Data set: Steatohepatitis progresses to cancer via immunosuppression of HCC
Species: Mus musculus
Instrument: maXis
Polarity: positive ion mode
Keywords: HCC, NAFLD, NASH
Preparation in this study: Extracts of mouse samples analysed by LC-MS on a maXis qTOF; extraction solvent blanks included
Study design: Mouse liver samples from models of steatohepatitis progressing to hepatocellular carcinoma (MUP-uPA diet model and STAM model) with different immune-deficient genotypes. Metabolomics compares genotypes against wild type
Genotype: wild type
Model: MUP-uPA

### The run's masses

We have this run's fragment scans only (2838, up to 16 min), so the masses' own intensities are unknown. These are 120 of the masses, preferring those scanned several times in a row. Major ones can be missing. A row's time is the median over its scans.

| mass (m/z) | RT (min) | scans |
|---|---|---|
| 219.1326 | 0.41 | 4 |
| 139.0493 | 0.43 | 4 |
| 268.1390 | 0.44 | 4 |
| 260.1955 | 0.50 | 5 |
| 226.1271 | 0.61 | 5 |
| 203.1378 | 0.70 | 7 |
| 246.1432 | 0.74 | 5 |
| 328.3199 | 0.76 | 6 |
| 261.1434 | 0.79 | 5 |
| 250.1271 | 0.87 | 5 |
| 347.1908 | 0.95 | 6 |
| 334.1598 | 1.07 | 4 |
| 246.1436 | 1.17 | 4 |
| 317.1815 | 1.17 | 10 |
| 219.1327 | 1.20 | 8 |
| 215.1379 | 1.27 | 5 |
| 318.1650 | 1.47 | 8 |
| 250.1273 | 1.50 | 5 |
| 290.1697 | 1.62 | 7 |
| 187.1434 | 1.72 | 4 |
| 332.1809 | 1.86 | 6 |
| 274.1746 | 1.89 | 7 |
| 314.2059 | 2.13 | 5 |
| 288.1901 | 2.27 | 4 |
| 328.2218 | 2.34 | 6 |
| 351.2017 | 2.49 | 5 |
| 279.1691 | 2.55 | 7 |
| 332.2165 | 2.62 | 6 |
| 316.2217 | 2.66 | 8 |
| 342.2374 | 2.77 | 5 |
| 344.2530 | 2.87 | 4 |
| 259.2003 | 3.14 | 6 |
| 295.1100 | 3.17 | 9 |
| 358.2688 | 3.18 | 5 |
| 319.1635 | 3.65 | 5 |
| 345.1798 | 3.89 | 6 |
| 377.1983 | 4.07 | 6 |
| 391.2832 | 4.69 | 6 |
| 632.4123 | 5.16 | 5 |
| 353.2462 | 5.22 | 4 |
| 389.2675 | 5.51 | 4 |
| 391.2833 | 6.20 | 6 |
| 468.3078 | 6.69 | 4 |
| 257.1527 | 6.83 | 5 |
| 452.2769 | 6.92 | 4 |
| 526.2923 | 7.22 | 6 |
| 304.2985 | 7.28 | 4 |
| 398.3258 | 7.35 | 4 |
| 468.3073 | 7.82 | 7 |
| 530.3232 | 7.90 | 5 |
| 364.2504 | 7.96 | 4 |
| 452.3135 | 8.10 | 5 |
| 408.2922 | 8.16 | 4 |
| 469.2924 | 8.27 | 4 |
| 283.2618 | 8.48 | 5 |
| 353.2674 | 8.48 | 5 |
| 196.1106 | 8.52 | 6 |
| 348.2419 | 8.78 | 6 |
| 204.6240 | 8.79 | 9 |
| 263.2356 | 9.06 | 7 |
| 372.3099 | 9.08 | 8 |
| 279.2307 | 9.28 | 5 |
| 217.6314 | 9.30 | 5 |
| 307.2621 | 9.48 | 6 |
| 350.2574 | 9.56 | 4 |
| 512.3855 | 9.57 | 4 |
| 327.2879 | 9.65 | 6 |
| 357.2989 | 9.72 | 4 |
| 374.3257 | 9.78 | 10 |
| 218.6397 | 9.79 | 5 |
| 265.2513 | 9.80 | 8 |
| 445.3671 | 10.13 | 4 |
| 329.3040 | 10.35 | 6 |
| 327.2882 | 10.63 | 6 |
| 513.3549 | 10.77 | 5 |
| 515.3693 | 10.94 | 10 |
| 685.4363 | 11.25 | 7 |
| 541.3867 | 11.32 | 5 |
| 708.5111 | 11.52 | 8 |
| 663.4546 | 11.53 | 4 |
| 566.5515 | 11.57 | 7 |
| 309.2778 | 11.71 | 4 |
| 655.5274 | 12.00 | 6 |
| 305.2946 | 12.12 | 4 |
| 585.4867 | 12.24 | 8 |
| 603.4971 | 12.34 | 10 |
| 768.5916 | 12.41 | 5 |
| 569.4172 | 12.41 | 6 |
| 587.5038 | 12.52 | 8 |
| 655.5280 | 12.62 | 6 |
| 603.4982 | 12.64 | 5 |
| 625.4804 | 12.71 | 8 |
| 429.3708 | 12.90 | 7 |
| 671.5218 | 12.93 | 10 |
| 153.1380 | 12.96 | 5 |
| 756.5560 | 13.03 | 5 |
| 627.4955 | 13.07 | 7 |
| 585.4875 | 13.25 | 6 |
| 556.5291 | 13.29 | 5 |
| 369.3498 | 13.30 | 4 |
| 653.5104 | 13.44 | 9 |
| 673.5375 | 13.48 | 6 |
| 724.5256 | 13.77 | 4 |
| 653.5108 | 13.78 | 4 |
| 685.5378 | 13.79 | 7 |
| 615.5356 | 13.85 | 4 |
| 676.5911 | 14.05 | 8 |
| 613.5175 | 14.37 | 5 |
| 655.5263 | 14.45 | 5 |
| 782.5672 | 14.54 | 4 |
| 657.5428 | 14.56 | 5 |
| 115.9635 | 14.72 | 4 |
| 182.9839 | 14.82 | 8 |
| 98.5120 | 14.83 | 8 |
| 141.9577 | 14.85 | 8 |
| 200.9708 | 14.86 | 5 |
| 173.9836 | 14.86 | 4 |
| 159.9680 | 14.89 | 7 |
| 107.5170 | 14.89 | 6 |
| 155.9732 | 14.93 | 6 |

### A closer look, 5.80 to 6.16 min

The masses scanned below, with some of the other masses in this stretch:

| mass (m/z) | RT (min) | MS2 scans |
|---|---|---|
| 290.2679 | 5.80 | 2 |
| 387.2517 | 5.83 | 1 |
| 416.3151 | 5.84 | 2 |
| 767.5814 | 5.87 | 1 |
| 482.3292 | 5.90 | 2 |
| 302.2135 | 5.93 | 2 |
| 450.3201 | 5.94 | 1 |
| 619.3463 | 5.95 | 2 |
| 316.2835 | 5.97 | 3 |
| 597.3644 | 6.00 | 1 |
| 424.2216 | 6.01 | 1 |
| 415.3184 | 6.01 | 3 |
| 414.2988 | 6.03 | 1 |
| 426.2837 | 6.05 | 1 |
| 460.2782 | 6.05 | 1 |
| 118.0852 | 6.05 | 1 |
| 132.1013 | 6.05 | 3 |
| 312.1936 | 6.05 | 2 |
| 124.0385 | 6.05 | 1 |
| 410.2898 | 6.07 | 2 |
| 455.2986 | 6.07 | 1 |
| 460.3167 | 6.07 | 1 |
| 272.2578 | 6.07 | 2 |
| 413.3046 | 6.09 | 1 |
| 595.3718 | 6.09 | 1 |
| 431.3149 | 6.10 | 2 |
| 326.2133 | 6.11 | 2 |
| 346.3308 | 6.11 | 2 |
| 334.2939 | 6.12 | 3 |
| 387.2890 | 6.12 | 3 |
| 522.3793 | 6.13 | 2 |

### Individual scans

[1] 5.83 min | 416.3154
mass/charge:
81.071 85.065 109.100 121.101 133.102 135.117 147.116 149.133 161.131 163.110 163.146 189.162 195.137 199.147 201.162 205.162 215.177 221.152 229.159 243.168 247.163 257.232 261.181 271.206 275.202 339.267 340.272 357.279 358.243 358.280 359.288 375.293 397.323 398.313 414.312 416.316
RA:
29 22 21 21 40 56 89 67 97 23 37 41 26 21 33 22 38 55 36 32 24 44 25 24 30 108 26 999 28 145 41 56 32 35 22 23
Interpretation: Composition C26H42NO3+; not identified further. (p = 0.96). Likely class: Steroids and steroid derivatives.
Peak assignments: 135.117 C10H15+; 147.116 C11H15+; 149.133 C11H17+; 161.131 C12H17+; 189.162 C14H21+; 221.152 C14H21O2+; 339.267 C24H35O+ (loss of C2H7NO2); 357.279 C24H37O2+ (loss of C2H5NO)

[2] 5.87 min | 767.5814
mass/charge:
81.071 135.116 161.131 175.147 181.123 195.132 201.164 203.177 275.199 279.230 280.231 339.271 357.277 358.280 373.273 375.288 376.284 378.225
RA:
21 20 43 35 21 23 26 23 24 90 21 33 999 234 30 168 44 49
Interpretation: Likely formula C48H78O7 ([M+H]+, ion C48H79O7+). (p = 0.88). Likely class: Steroids and steroid derivatives.
Possible structures for C48H78O7 [M+H]+ (probability): CC(CCC(=O)OC1CCC2(C)C(C1)CC(O)C1C2CCC2(C)C(C(C)CCC(=O)O)CCC12)C1CCC2C3C(O)CC4CC(O)CCC4(C)C3CCC12C: 0.12; CC(CCC(=O)OC1CCC2(C)C(CCC3C2CC(O)C2(C)C(C(C)CCC(=O)O)CCC32)C1)C1CCC2C3CCC4CC(O)CCC4(C)C3CC(O)C12C: 0.08; CC(CCC(=O)O)C1CCC2C3C(O)CC4CC(OC(=O)CCC(C)C5CCC6C7CCC8CC(O)CCC8(C)C7CC(O)C56C)CCC4(C)C3CCC12C: 0.03; CC(CCC(=O)OC1CCC2(C)C(C1)CC(O)C1C2CCC2(C)C(C(C)CCC(=O)O)CCC12)C1CCC2C3CC(O)C4CC(O)CCC4(C)C3CCC12C: 0.03; CC(CCC(=O)OC1CC2CC(O)CCC2(C)C2CCC3(C)C(C(C)CCC(=O)O)CCC3C12)C1CCC2C3C(O)CC4CC(O)CCC4(C)C3CCC12C: 0.03; something else: 0.71
Peak assignments: 161.131 C12H17+; 279.230 C18H31O2+; 357.277 C24H37O2+; 375.288 C24H39O3+

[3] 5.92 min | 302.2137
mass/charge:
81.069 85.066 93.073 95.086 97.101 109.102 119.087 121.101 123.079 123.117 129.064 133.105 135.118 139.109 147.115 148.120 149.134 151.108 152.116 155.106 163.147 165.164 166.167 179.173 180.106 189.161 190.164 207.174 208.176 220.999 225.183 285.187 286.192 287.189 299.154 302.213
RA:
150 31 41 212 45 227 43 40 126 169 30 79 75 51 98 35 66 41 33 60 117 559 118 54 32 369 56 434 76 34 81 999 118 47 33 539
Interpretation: Composition C16H32NO2S+; not identified further. (p = 0.97).
Peak assignments: 81.069 C6H9+; 95.086 C7H11+; 97.101 C7H13+; 109.102 C8H13+; 119.087 C6H15S+; 123.079 C8H11O+; 123.117 C9H15+; 133.105 C7H17S+; 147.115 C11H15+; 155.106 C9H15O2+; 163.147 C12H19+; 165.164 C12H21+; 207.174 C14H23O+; 225.183 C14H25O2+ (loss of C2H7NS); 285.187 C16H29O2S+ (loss of NH3); 302.213 precursor

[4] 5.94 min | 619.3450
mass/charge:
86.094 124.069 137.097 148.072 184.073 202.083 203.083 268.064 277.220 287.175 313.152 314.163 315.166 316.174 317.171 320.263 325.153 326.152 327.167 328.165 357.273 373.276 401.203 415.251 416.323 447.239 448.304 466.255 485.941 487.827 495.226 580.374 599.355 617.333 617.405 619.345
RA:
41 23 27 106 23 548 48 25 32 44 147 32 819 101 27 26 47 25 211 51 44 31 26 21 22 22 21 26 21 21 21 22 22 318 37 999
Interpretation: Tentatively Stercobilinogen, CCC1C(=O)NC(Cc2[nH]c(Cc3[nH]c(CC4NC(=O)C(C)C4CC)c(C)c3CCC(=O)O)c(CCC(=O)O)c2C)C1C (C33H48N4O6, [M+Na]+). (p = 0.66). Likely class: Tetrapyrroles and derivatives.
Possible structures for C33H48N4O6 [M+Na]+ (probability): Stercobilinogen, CCC1C(=O)NC(Cc2[nH]c(Cc3[nH]c(CC4NC(=O)C(C)C4CC)c(C)c3CCC(=O)O)c(CCC(=O)O)c2C)C1C: 0.66; something else: 0.34

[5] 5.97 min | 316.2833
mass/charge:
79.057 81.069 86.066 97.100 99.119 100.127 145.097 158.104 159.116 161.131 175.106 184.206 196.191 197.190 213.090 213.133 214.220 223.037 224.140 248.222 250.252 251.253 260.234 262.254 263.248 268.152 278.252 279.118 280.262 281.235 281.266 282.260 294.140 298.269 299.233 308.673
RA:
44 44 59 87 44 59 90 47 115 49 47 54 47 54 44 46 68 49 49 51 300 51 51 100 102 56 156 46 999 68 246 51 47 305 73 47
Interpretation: Ion formula probably C18H38NO3+. (p = 0.87).
Peak assignments: 81.069 C6H9+; 97.100 C7H13+; 159.116 C12H15+; 161.131 C12H17+; 184.206 C12H26N+; 197.190 C13H25O+; 248.222 C13H30NO3+ (loss of C5H8); 250.252 C17H32N+; 262.254 C18H32N+ (loss of 3 H2O); 280.262 C18H34NO+ (loss of 2 H2O)

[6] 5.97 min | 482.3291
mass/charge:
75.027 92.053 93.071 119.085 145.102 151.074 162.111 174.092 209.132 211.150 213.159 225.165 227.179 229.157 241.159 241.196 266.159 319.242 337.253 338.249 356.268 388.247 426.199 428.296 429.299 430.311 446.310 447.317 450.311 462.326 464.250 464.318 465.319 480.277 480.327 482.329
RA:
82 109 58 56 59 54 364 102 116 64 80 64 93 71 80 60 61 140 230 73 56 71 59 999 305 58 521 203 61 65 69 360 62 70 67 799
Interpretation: [M+H]+ of C27H47NO4S; a weak lead is CSCCNC(=O)CCC(C)C1CCC2C3C(O)CC4CC(O)CCC4(C)C3CC(O)C12C or something close to it. (p = 0.52). Likely class: Steroids and steroid derivatives.
Possible structures for C27H47NO4S [M+H]+ (probability): CSCCNC(=O)CCC(C)C1CCC2C3C(O)CC4CC(O)CCC4(C)C3CC(O)C12C: 0.41; CSCCNC(=O)CCC(C)C1CCC2C3C(O)C(O)C4CC(O)CCC4(C)C3CCC12C: 0.12; something else: 0.47
Peak assignments: 75.027 C3H7S+; 92.053 C3H10NS+; 93.071 C7H9+; 119.085 C9H11+; 145.102 C11H13+; 151.074 C9H11O2+; 162.111 C7H16NO3+; 174.092 C11H12NO+; 209.132 C16H17+; 211.150 C13H23S+; 225.165 C14H25S+; 227.179 C17H23+; 229.157 C16H21O+; 241.159 C17H21O+; 266.159 C15H24NOS+; 338.249 C20H36NOS+; 388.247 C20H38NO4S+ (loss of C7H10); 428.296 C27H42NOS+ (loss of 3 H2O); 446.310 C27H44NO2S+ (loss of 2 H2O); 464.318 C27H46NO3S+ (loss of H2O); 482.329 precursor

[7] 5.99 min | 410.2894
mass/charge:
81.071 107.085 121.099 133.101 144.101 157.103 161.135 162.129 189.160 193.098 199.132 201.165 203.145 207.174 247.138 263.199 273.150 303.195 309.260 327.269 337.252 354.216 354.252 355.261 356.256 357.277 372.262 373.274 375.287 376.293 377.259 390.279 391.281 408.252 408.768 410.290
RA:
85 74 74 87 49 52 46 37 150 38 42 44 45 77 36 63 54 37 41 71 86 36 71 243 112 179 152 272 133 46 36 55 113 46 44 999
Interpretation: Ion formula probably C23H40NO5+. This scan alone may not settle the call.

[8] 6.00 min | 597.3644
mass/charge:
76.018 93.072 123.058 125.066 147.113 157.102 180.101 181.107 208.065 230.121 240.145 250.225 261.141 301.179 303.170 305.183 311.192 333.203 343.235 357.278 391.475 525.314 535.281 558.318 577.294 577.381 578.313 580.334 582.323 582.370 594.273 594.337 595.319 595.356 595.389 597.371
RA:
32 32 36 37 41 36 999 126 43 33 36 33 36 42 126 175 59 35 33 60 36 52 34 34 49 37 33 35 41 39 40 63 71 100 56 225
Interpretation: Elutes with scan 4, and together they fit one molecule, C33H48N4O6, as [M+Na]+ there and [M+H]+ here. Tentatively Stercobilinogen, CCC1C(=O)NC(Cc2[nH]c(Cc3[nH]c(CC4NC(=O)C(C)C4CC)c(C)c3CCC(=O)O)c(CCC(=O)O)c2C)C1C (C33H48N4O6, [M+H]+). (p = 0.67). Likely class: Tetrapyrroles and derivatives. This scan alone may not settle the call.
Possible structures for C33H48N4O6 [M+H]+ (probability): Stercobilinogen, CCC1C(=O)NC(Cc2[nH]c(Cc3[nH]c(CC4NC(=O)C(C)C4CC)c(C)c3CCC(=O)O)c(CCC(=O)O)c2C)C1C: 0.67; something else: 0.33
Peak assignments: 147.113 C6H15N2O2+; 180.101 C10H14NO2+; 301.179 C19H25O3+; 303.170 C17H23N2O3+; 357.278 C24H37O2+

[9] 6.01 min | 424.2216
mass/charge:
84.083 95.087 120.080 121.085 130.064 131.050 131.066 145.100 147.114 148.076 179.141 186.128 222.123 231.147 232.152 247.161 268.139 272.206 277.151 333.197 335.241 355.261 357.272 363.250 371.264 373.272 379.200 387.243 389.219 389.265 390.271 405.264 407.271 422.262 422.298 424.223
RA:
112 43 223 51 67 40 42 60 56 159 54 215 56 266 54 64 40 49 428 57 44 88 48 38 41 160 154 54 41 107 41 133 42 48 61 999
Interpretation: Ion formula probably C24H30N3O4+. (p = 0.58).
Possible structures for C24H29N3O4 [M+H]+ (probability): NC(Cc1ccccc1)C(=O)N1CCC(C(=O)NC(Cc2ccccc2)C(=O)O)CC1: 0.39; something else: 0.61
Peak assignments: 120.080 C8H10N+; 130.064 C9H8N+; 131.050 C9H7O+; 145.100 C11H13+; 148.076 C9H10NO+; 186.128 C13H16N+; 222.123 C11H16N3O2+; 231.147 C14H19N2O+; 277.151 C15H21N2O3+; 333.197 C22H25N2O+ (loss of C2H5NO3); 379.200 C23H27N2O3+ (loss of CH3NO); 424.223 precursor

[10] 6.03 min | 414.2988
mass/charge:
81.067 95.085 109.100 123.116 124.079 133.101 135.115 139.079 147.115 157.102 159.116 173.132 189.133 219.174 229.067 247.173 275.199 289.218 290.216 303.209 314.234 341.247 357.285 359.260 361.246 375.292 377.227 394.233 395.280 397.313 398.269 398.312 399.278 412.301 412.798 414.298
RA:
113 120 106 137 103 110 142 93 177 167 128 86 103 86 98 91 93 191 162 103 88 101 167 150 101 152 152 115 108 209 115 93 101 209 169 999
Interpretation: Ion formula probably C26H40NO3+. This scan alone may not settle the call.

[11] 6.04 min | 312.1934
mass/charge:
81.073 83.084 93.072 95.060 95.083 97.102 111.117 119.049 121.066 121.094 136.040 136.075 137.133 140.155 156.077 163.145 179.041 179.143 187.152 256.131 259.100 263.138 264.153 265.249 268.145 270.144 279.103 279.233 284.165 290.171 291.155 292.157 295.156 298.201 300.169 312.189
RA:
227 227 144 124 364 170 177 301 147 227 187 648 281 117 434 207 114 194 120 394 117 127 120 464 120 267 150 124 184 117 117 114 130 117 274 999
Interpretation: Precursor loses C4H8 to 256.131. By mass alone: 137.133 C10H17+, 111.117 C8H15+, 97.102 C7H13+, 95.060 C5H7N2+, 83.084 C6H11+.

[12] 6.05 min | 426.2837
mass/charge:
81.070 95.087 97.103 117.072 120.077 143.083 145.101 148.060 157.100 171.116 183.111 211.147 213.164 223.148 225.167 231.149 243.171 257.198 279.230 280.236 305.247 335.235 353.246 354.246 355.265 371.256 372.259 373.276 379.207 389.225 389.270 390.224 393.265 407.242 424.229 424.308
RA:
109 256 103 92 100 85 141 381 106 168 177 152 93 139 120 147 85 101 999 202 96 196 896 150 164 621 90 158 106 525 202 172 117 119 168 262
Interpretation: Ion formula probably C23H40NO6+. This scan alone may not settle the call. Much of the strong signal is not assigned to this ion.

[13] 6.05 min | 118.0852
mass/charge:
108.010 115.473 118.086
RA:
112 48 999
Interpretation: Composition C5H12NO2+; not identified further. This scan alone may not settle the call.

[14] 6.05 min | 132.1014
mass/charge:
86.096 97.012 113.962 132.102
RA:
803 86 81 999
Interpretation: Likely formula C6H13NO2 ([M+H]+, ion C6H14NO2+). (p = 0.95). Likely class: Carboxylic acids and derivatives.
Possible structures for C6H13NO2 [M+H]+ (probability): Isoleucine, CCC(C)C(N)C(=O)O: 0.27; Leucine, CC(C)CC(N)C(=O)O: 0.05; something else: 0.68
Peak assignments: 86.096 C5H12N+ (loss of CH2O2); 132.102 precursor

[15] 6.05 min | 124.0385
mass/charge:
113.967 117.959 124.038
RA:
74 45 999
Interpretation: Composition C6H6NO2+; not identified further. This scan alone may not settle the call.

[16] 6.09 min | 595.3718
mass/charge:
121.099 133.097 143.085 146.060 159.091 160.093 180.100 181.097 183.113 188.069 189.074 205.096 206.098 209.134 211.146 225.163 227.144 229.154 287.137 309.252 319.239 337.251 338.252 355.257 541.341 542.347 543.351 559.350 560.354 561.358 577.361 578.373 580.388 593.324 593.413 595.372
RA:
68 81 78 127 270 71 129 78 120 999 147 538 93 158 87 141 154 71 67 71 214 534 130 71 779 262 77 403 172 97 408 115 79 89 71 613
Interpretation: C35H50N2O6, [M+H]+: Trp-CA or an isomer (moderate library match). CC(CCC(=O)NC(Cc1c[nH]c2ccccc12)C(=O)O)C1CCC2C3C(O)CC4CC(O)CCC4(C)C3CC(O)C12C Ambiguous: Trp-bMCA (CC(CCC(=O)NC(Cc1c[nH]c2ccccc12)C(=O)O)C1CCC2C3C(O)C(O)C4CC(O)CCC4(C)C3CCC12C) fits too.
Peak assignments: 133.097 C5H13N2O2+; 146.060 C9H8NO+; 159.091 C10H11N2+; 188.069 C11H10NO2+; 205.096 C11H13N2O2+; 209.134 C16H17+; 211.146 C16H19+; 225.163 C17H21+; 227.144 C16H19O+; 287.137 C16H19N2O3+; 541.341 C35H45N2O3+ (loss of 3 H2O); 559.350 C35H47N2O4+ (loss of 2 H2O); 595.372 precursor

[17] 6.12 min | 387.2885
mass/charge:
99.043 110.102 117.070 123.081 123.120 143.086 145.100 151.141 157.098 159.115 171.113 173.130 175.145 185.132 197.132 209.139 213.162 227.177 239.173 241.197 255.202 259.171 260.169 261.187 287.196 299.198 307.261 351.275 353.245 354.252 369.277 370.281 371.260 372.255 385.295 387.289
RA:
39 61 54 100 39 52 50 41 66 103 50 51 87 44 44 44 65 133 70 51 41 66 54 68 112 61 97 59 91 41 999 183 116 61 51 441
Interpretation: Composition C25H39O3+; not identified further. (p = 0.98).
Peak assignments: 117.070 C9H9+; 123.081 C8H11O+; 143.086 C11H11+; 145.100 C11H13+; 159.115 C12H15+; 185.132 C14H17+; 197.132 C15H17+; 213.162 C16H21+; 227.177 C17H23+; 259.171 C17H23O2+; 299.198 C20H27O2+ (loss of C5H12O); 307.261 C20H35O2+ (loss of C5H4O); 353.245 C24H33O2+; 369.277 C25H37O2+ (loss of H2O); 371.260 C24H35O3+ (loss of CH4); 387.289 precursor

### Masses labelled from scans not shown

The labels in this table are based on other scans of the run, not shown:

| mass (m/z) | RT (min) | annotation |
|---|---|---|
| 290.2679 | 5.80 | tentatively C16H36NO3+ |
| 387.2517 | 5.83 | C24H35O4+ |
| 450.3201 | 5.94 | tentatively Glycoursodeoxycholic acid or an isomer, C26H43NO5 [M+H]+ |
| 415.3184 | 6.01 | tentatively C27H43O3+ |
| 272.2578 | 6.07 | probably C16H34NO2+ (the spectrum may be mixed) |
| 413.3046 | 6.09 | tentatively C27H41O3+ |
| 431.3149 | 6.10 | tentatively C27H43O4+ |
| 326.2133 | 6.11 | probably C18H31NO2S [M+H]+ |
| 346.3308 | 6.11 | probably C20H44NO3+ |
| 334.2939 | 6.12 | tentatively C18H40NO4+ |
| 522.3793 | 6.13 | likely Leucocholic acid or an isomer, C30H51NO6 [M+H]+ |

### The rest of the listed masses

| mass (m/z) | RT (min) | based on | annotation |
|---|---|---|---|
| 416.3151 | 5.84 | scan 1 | C26H42NO3+ |
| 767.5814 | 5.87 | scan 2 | probably C48H78O7 [M+H]+ |
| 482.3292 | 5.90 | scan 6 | tentatively CSCCNC(=O)CCC(C)C1CCC2C3C(O)CC4CC(O)CCC4(C)C3CC(O)C12C or an isomer, C27H47NO4S [M+H]+ |
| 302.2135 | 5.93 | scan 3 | C16H32NO2S+ |
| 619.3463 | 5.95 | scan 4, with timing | probably [M+Na]+ of the molecule that gives 597.3644 (tentatively Stercobilinogen) |
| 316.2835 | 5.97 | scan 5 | tentatively C18H38NO3+ |
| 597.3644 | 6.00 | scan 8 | tentatively Stercobilinogen, C33H48N4O6 [M+H]+ |
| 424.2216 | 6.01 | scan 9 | tentatively C24H30N3O4+ |
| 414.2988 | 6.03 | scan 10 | tentatively C26H40NO3+ |
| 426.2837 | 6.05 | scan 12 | tentatively C23H40NO6+ (the spectrum may be mixed) |
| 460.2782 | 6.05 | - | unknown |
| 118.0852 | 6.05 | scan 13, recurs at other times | probably C5H12NO2+ (perhaps background, or a peak's tail) |
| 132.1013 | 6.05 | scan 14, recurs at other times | probably C6H13NO2 [M+H]+ (perhaps background, or a peak's tail) |
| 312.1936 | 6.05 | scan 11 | unknown |
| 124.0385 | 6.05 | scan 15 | probably C6H6NO2+ |
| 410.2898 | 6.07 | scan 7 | tentatively C23H40NO5+ |
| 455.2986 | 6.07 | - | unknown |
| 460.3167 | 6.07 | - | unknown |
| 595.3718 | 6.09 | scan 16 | tentatively Trp-CA or an isomer, C35H50N2O6 [M+H]+ |
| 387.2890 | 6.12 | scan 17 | C25H39O3+ |

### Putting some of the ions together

- At 6.00 min, 2 masses probably come from one molecule, tentatively Stercobilinogen (C33H48N4O6): 597.3644 [M+H]+ and 619.3463 [M+Na]+.